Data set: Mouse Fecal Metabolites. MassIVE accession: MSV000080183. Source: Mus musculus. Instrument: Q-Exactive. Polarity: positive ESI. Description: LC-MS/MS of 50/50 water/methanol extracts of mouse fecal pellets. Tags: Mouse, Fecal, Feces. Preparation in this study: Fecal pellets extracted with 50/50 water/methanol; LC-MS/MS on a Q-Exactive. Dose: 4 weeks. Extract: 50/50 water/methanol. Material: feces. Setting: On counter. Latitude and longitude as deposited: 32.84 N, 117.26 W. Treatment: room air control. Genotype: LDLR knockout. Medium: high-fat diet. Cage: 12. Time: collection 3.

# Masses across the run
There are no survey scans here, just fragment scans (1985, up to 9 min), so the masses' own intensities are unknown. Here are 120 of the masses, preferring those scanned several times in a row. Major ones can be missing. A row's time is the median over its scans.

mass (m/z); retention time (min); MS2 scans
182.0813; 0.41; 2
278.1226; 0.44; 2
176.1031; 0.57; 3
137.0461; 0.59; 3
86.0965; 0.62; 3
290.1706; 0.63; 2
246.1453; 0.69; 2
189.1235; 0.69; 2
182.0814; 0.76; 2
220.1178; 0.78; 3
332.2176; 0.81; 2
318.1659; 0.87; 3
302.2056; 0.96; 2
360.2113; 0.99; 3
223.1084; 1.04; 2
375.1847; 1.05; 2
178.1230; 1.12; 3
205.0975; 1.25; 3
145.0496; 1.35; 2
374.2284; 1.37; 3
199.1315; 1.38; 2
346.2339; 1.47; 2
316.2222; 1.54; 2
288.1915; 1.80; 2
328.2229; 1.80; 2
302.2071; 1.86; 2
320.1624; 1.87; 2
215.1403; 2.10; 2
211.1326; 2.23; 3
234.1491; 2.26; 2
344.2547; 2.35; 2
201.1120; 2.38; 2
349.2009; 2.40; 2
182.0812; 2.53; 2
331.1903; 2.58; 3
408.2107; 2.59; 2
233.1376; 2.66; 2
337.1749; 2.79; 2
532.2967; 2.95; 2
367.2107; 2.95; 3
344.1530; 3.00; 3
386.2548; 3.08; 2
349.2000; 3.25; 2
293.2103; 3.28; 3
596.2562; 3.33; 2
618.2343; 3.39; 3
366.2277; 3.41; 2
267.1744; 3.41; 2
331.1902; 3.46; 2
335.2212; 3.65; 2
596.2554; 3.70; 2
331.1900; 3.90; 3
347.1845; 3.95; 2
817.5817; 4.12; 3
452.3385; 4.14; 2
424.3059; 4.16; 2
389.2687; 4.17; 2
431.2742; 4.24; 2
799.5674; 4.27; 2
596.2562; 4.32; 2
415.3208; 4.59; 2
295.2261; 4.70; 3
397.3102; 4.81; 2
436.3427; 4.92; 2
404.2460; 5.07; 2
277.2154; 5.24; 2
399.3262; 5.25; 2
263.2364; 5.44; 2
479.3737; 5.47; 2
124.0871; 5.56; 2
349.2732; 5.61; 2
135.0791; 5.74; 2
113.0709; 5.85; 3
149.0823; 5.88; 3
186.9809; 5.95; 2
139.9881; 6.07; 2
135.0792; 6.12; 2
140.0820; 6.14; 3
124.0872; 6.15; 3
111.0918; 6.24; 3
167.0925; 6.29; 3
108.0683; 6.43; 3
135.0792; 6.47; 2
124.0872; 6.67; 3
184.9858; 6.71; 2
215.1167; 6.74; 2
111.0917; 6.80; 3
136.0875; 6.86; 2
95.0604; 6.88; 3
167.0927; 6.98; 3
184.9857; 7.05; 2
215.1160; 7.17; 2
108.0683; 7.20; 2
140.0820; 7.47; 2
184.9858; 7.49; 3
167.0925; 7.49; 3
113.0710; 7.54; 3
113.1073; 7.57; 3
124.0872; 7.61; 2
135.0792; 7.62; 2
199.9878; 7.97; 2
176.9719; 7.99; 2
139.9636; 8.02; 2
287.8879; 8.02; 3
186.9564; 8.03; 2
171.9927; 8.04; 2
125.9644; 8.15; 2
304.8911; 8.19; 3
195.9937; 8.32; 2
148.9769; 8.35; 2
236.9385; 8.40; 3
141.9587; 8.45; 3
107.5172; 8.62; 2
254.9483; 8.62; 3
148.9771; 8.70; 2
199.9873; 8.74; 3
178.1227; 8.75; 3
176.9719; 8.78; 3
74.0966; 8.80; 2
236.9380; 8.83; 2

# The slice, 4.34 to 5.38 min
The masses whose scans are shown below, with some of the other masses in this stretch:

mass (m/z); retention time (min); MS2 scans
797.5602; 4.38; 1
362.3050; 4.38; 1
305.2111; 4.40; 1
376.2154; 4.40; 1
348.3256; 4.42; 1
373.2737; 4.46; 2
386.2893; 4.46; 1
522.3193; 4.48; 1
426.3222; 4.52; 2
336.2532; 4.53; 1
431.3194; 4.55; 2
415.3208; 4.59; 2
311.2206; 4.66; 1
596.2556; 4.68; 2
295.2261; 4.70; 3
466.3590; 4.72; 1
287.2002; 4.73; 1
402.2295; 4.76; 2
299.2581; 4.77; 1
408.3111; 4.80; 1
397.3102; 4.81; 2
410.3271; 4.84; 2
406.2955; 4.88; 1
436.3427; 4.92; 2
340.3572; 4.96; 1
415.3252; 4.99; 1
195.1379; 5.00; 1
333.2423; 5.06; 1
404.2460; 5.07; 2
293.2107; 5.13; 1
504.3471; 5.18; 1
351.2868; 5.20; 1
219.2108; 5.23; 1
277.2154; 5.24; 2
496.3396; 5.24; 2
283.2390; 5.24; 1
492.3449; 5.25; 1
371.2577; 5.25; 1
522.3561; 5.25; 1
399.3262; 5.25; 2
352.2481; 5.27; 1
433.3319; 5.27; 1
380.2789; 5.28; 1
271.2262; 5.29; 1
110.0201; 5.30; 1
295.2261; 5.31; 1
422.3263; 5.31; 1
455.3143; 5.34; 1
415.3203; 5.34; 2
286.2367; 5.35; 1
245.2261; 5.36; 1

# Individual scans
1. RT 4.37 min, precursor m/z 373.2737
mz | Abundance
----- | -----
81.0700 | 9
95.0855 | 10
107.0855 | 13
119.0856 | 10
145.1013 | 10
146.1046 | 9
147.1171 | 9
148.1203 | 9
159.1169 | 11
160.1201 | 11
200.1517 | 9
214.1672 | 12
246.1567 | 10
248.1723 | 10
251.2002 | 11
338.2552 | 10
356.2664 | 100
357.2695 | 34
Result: Ion formula probably C24H37O3+. Possibly formed in the source. Much of the strong signal is not assigned to this ion.

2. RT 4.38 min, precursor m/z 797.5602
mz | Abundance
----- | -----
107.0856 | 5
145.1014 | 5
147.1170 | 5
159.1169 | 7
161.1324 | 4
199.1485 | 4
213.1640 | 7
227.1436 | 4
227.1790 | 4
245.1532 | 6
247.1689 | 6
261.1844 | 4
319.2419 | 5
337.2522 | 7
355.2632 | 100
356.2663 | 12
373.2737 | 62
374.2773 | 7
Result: Small ions: 159.1169 C12H15+, 147.1170 C11H15+, 145.1014 C11H13+.

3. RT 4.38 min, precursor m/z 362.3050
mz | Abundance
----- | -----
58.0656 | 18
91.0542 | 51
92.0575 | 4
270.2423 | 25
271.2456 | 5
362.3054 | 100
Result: [M]+ of C23H40NO2; probably C[N+](C)(CCCCCCCCCCCCCC(=O)O)Cc1ccccc1 or a near isomer. Estimated probability 0.77. Class: Benzene and substituted derivatives.
Annotated peaks: 362.3054: C23H40NO2+ precursor; 270.2423: C16H32NO2+; 91.0542: C7H7+; 58.0656: C3H8N+

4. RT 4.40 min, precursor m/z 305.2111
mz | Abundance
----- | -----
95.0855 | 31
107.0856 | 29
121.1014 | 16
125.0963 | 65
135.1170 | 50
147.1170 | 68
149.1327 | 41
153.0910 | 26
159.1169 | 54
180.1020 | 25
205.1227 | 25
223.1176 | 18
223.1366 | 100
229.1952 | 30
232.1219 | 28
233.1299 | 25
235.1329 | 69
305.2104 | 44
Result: Composition C19H29O3+; not identified further. Estimated probability 1.00.
Annotated peaks: 305.2104: C19H29O3+ precursor; 235.1329: C14H19O3+; 229.1952: C17H25+; 205.1227: C13H17O2+; 159.1169: C12H15+; 153.0910: C9H13O2+; 149.1327: C11H17+; 147.1170: C11H15+; 135.1170: C10H15+; 125.0963: C8H13O+; 121.1014: C9H13+; 107.0856: C8H11+; 95.0855: C7H11+

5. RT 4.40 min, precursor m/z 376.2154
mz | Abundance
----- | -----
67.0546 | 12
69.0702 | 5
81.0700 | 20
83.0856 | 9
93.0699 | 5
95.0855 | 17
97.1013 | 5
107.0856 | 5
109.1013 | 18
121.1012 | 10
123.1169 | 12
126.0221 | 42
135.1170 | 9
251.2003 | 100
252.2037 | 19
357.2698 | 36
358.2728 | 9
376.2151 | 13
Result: Tentatively the lipid FA 16:2;O amide of taurine (C18H33NO5S, [M+H]+). Estimated probability 0.62.
Annotated peaks: 376.2151: C18H34NO5S+ precursor; 251.2003: C16H27O2+; 135.1170: C10H15+; 126.0221: C2H8NO3S+; 123.1169: C9H15+; 121.1012: C9H13+; 109.1013: C8H13+; 107.0856: C8H11+; 97.1013: C7H13+; 95.0855: C7H11+; 93.0699: C7H9+; 83.0856: C6H11+; 81.0700: C6H9+; 69.0702: C5H9+; 67.0546: C5H7+

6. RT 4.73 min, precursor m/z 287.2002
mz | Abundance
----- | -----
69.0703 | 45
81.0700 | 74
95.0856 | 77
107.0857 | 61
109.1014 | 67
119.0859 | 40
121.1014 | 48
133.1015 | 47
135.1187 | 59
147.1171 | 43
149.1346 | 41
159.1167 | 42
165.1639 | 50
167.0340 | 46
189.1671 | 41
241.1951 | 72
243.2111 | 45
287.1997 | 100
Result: Composition C19H27O2+; not identified further. Estimated probability 1.00.
Annotated peaks: 287.1997: C19H27O2+ precursor; 243.2111: C18H27+; 241.1951: C18H25+; 165.1639: C12H21+; 159.1167: C12H15+; 147.1171: C11H15+; 133.1015: C10H13+; 121.1014: C9H13+; 119.0859: C9H11+; 109.1014: C8H13+; 107.0857: C8H11+; 95.0856: C7H11+; 81.0700: C6H9+; 69.0703: C5H9+

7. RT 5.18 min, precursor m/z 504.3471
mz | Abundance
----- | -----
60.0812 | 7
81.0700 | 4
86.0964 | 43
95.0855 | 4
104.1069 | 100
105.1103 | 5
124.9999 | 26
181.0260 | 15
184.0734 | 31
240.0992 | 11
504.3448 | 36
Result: Ion formula probably C26H51NO6P+. This ion alone may not settle the call. Estimated probability 0.54.
Annotated peaks: 504.3448: C26H51NO6P+ precursor; 240.0992: C8H19NO5P+; 184.0734: C5H15NO4P+; 181.0260: C5H10O5P+; 124.9999: C2H6O4P+; 104.1069: C5H14NO+; 86.0964: C5H12N+; 60.0812: C3H10N+

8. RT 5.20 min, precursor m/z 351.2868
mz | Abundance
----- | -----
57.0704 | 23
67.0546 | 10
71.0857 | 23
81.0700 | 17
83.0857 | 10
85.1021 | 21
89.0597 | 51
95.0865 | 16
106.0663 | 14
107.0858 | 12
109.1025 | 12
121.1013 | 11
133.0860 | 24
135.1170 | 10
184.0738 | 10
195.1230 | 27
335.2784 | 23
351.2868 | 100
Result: Ion C20H40NaO3+, likely [M+Na]+ of C20H40O3; structure open. Estimated probability 0.85.
Annotated peaks: 351.2868: C20H40NaO3+ precursor; 135.1170: C10H15+; 121.1013: C9H13+; 107.0858: C8H11+; 95.0865: C7H11+; 85.1021: C6H13+; 83.0857: C6H11+; 81.0700: C6H9+; 71.0857: C5H11+; 67.0546: C5H7+; 57.0704: C4H9+

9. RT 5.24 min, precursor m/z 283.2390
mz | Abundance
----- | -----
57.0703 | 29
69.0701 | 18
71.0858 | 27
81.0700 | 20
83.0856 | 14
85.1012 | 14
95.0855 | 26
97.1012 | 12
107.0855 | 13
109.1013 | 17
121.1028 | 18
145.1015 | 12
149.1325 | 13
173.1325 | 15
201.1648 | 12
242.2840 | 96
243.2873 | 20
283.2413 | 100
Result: Small ions: 149.1325 C11H17+, 109.1013 C8H13+, 107.0855 C8H11+, 97.1012 C7H13+, 95.0855 C7H11+, 85.1012 C6H13+, 83.0856 C6H11+, 81.0700 C6H9+, 71.0858 C5H11+, 69.0701 C5H9+, 57.0703 C4H9+.

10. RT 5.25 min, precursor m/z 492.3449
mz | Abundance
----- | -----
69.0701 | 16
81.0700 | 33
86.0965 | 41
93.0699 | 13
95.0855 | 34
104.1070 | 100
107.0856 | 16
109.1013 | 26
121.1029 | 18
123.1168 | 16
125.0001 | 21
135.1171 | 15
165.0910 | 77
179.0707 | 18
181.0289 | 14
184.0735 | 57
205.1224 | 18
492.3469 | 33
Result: Likely the lipid LPC O-17:2 (C25H50NO6P, [M+H]+). Estimated probability 0.74.
Annotated peaks: 492.3469: C25H51NO6P+ precursor; 205.1224: C13H17O2+; 184.0735: C5H15NO4P+; 179.0707: C10H11O3+; 165.0910: C10H13O2+; 135.1171: C10H15+; 125.0001: C2H6O4P+; 123.1168: C9H15+; 109.1013: C8H13+; 107.0856: C8H11+; 104.1070: C5H14NO+; 95.0855: C7H11+; 93.0699: C7H9+; 86.0965: C5H12N+; 81.0700: C6H9+; 69.0701: C5H9+

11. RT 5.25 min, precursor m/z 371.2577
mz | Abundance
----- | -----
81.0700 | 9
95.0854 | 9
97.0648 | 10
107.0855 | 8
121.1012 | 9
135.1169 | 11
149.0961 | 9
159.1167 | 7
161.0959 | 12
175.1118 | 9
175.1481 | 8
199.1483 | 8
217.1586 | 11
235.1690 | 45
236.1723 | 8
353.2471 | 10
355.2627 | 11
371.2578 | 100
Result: Likely 3-oxochola-4,6-dien-24-oate, CC(CCC(=O)O)C1CCC2C3C=CC4=CC(=O)CCC4(C)C3CCC12C (C24H34O3, [M+H]+). Estimated probability 0.86. Class: Steroids and steroid derivatives.
Annotated peaks: 371.2578: C24H35O3+ precursor; 353.2471: C24H33O2+; 235.1690: C15H23O2+; 217.1586: C15H21O+; 199.1483: C15H19+; 175.1481: C13H19+; 175.1118: C12H15O+; 161.0959: C11H13O+; 159.1167: C12H15+; 149.0961: C10H13O+; 135.1169: C10H15+; 121.1012: C9H13+; 107.0855: C8H11+; 97.0648: C6H9O+; 95.0854: C7H11+; 81.0700: C6H9+
Structure candidates for C24H34O3 [M+H]+, most likely first: 3-oxochola-4,6-dien-24-oate, CC(CCC(=O)O)C1CCC2C3C=CC4=CC(=O)CCC4(C)C3CCC12C: 0.86; C=CCC1CC2=CC(=O)CCC2(C)C2CCC3(C)C(CC(=O)O)CCC3C12: 0.03; something else: 0.11

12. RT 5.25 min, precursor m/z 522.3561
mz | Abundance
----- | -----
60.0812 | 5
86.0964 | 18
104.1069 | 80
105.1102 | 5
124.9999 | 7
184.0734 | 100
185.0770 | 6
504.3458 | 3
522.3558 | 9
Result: LPC 18:1, C26H52NO7P, [M+H]+; lysophosphatidylcholine by its class-specific fragments. The chain is known only by its carbons and double bonds.
Annotated peaks: 522.3558: C26H53NO7P+ precursor; 184.0734: C5H15NO4P+; 124.9999: C2H6O4P+; 104.1069: C5H14NO+; 86.0964: C5H12N+; 60.0812: C3H10N+

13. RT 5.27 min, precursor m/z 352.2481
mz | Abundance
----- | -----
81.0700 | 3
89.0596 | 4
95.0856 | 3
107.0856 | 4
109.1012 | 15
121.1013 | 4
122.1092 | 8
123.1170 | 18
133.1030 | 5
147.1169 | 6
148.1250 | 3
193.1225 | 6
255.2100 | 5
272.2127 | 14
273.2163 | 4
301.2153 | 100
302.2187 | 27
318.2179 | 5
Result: Ion formula probably C20H34NO4+.

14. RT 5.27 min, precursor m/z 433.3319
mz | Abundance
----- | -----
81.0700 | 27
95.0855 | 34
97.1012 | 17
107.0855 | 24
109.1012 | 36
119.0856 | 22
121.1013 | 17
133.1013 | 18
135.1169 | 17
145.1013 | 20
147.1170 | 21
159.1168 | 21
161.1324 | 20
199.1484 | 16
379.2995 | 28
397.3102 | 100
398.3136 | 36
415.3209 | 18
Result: Composition C27H45O4+; not identified further. Estimated probability 1.00. Class: Steroids and steroid derivatives.
Annotated peaks: 415.3209: C27H43O3+; 397.3102: C27H41O2+; 379.2995: C27H39O+; 199.1484: C15H19+; 161.1324: C12H17+; 159.1168: C12H15+; 147.1170: C11H15+; 145.1013: C11H13+; 135.1169: C10H15+; 133.1013: C10H13+; 121.1013: C9H13+; 119.0856: C9H11+; 109.1012: C8H13+; 107.0855: C8H11+; 97.1012: C7H13+; 95.0855: C7H11+; 81.0700: C6H9+
Structure candidates, most likely first: 3beta,4beta-dihydroxycholest-5-en-26-oate, CC(CCCC(C)C1CCC2C3CC=C4C(O)C(O)CCC4(C)C3CCC12C)C(=O)O as [M+H]+: 0.05; trihydroxycholestanoic acid, CC(CCCC(C)C1CCC2C3C(O)CC4CC(O)CCC4(C)C3CC(O)C12C)C(=O)O as [M+H-H2O]+: 0.04; CC(CCCC(C)C1CC(O)C2C3C(O)CC4CC(O)CCC4(C)C3CCC12C)C(=O)O as [M+H-H2O]+: 0.03; CC(CCCC(C)C1C(O)CC2C3C(O)CC4CC(O)CCC4(C)C3CCC21C)C(=O)O as [M+H-H2O]+: 0.03; something else: 0.85

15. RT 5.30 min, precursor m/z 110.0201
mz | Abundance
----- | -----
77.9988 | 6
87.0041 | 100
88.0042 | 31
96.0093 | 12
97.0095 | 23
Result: Likely inorganic or metal-containing ion. This scan alone may not settle the call. Estimated probability 0.89.

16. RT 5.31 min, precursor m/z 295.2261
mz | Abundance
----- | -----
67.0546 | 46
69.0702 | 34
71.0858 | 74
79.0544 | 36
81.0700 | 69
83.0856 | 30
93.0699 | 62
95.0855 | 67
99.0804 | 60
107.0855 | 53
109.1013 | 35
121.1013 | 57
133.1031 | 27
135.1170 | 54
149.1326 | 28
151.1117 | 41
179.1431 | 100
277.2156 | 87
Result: Ion C18H31O3+, likely [M+H]+ of C18H30O3; structure open. Estimated probability 0.96.
Annotated peaks: 277.2156: C18H29O2+; 179.1431: C12H19O+; 151.1117: C10H15O+; 149.1326: C11H17+; 135.1170: C10H15+; 121.1013: C9H13+; 109.1013: C8H13+; 107.0855: C8H11+; 99.0804: C6H11O+; 95.0855: C7H11+; 93.0699: C7H9+; 83.0856: C6H11+; 81.0700: C6H9+; 79.0544: C6H7+; 71.0858: C5H11+; 69.0702: C5H9+; 67.0546: C5H7+

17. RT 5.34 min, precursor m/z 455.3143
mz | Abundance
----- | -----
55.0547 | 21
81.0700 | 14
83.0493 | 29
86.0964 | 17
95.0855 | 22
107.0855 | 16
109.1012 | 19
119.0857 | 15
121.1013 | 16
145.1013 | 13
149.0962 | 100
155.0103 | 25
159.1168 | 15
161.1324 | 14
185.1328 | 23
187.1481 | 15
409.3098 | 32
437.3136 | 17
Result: Losses from the precursor: CH2O2 to 409.3098. Small ions: 161.1324 C12H17+, 159.1168 C12H15+, 145.1013 C11H13+, 121.1013 C9H13+, 119.0857 C9H11+, 109.1012 C8H13+, 107.0855 C8H11+, 95.0855 C7H11+, 86.0964 C5H12N+, 81.0700 C6H9+, 55.0547 C4H7+.

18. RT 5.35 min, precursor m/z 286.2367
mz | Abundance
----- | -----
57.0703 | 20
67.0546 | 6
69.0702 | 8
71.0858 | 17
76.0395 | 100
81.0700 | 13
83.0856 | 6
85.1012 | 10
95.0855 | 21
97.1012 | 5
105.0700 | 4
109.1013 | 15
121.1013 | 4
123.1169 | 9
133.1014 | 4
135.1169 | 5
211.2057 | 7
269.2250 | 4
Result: Formula C16H31NO3, ion [M+H]+. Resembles Gly-C14:0 (CCCCCCCCCCCCCC(=O)NCC(=O)O) but not peak for peak; possibly an isomer. The spectrum does not place double bonds or branches.
Annotated peaks: 123.1169: C9H15+; 109.1013: C8H13+; 97.1012: C7H13+; 95.0855: C7H11+; 85.1012: C6H13+; 83.0856: C6H11+; 81.0700: C6H9+; 76.0395: C2H6NO2+; 71.0858: C5H11+; 69.0702: C5H9+; 67.0546: C5H7+; 57.0703: C4H9+

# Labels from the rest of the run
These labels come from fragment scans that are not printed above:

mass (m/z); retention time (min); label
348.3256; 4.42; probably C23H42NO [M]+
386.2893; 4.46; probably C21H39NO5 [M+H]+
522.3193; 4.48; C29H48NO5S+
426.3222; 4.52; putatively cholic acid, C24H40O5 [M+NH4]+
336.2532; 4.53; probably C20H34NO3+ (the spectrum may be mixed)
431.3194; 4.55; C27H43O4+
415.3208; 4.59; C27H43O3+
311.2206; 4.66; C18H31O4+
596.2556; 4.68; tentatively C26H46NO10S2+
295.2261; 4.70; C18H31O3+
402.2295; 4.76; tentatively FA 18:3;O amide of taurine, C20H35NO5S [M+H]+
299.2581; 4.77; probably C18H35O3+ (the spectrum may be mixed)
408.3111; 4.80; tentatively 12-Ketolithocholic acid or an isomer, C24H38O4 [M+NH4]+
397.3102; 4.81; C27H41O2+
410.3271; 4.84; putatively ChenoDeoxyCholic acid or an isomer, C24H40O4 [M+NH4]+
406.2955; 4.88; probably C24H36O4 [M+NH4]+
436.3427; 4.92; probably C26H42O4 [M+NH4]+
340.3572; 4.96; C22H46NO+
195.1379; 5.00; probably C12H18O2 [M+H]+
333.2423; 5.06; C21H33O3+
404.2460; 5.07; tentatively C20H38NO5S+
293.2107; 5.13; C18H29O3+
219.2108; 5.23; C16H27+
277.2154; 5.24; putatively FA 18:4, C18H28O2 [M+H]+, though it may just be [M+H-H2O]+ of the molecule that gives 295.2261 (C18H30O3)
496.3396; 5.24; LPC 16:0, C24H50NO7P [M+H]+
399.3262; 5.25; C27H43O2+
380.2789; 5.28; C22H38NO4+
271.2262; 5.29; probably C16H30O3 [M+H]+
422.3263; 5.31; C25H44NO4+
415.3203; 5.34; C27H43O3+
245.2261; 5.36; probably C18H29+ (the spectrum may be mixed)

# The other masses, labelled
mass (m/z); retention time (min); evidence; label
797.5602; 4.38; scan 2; unknown
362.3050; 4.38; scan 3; likely C[N+](C)(CCCCCCCCCCCCCC(=O)O)Cc1ccccc1 or an isomer, C23H40NO2 [M]+
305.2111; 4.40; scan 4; C19H29O3+
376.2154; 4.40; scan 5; tentatively FA 16:2;O amide of taurine, C18H33NO5S [M+H]+
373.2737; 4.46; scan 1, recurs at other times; tentatively C24H37O3+ (the spectrum may be mixed) (perhaps background, or a peak's tail)
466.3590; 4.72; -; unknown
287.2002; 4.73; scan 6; C19H27O2+
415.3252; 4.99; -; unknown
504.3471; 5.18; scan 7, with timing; probably [M+H-H2O]+ of the molecule that gives 522.3561 (LPC 18:1)
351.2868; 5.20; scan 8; probably C20H40O3 [M+Na]+
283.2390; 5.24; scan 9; unknown
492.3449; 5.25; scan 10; likely LPC O-17:2, C25H50NO6P [M+H]+
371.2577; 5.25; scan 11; likely 3-oxochola-4,6-dien-24-oate, C24H34O3 [M+H]+
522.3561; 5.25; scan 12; LPC 18:1, C26H52NO7P [M+H]+
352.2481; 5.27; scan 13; tentatively C20H34NO4+
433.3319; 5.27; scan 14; C27H45O4+
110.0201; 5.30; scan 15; probably an inorganic or metal-containing ion
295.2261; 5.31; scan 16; probably C18H30O3 [M+H]+
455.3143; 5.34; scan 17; unknown
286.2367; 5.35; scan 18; tentatively Gly-C14:0 or an isomer, C16H31NO3 [M+H]+

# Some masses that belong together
- At 5.25 min, 2 masses probably come from one molecule, LPC 18:1 (C26H52NO7P): 522.3561 [M+H]+ and 504.3471 [M+H-H2O]+.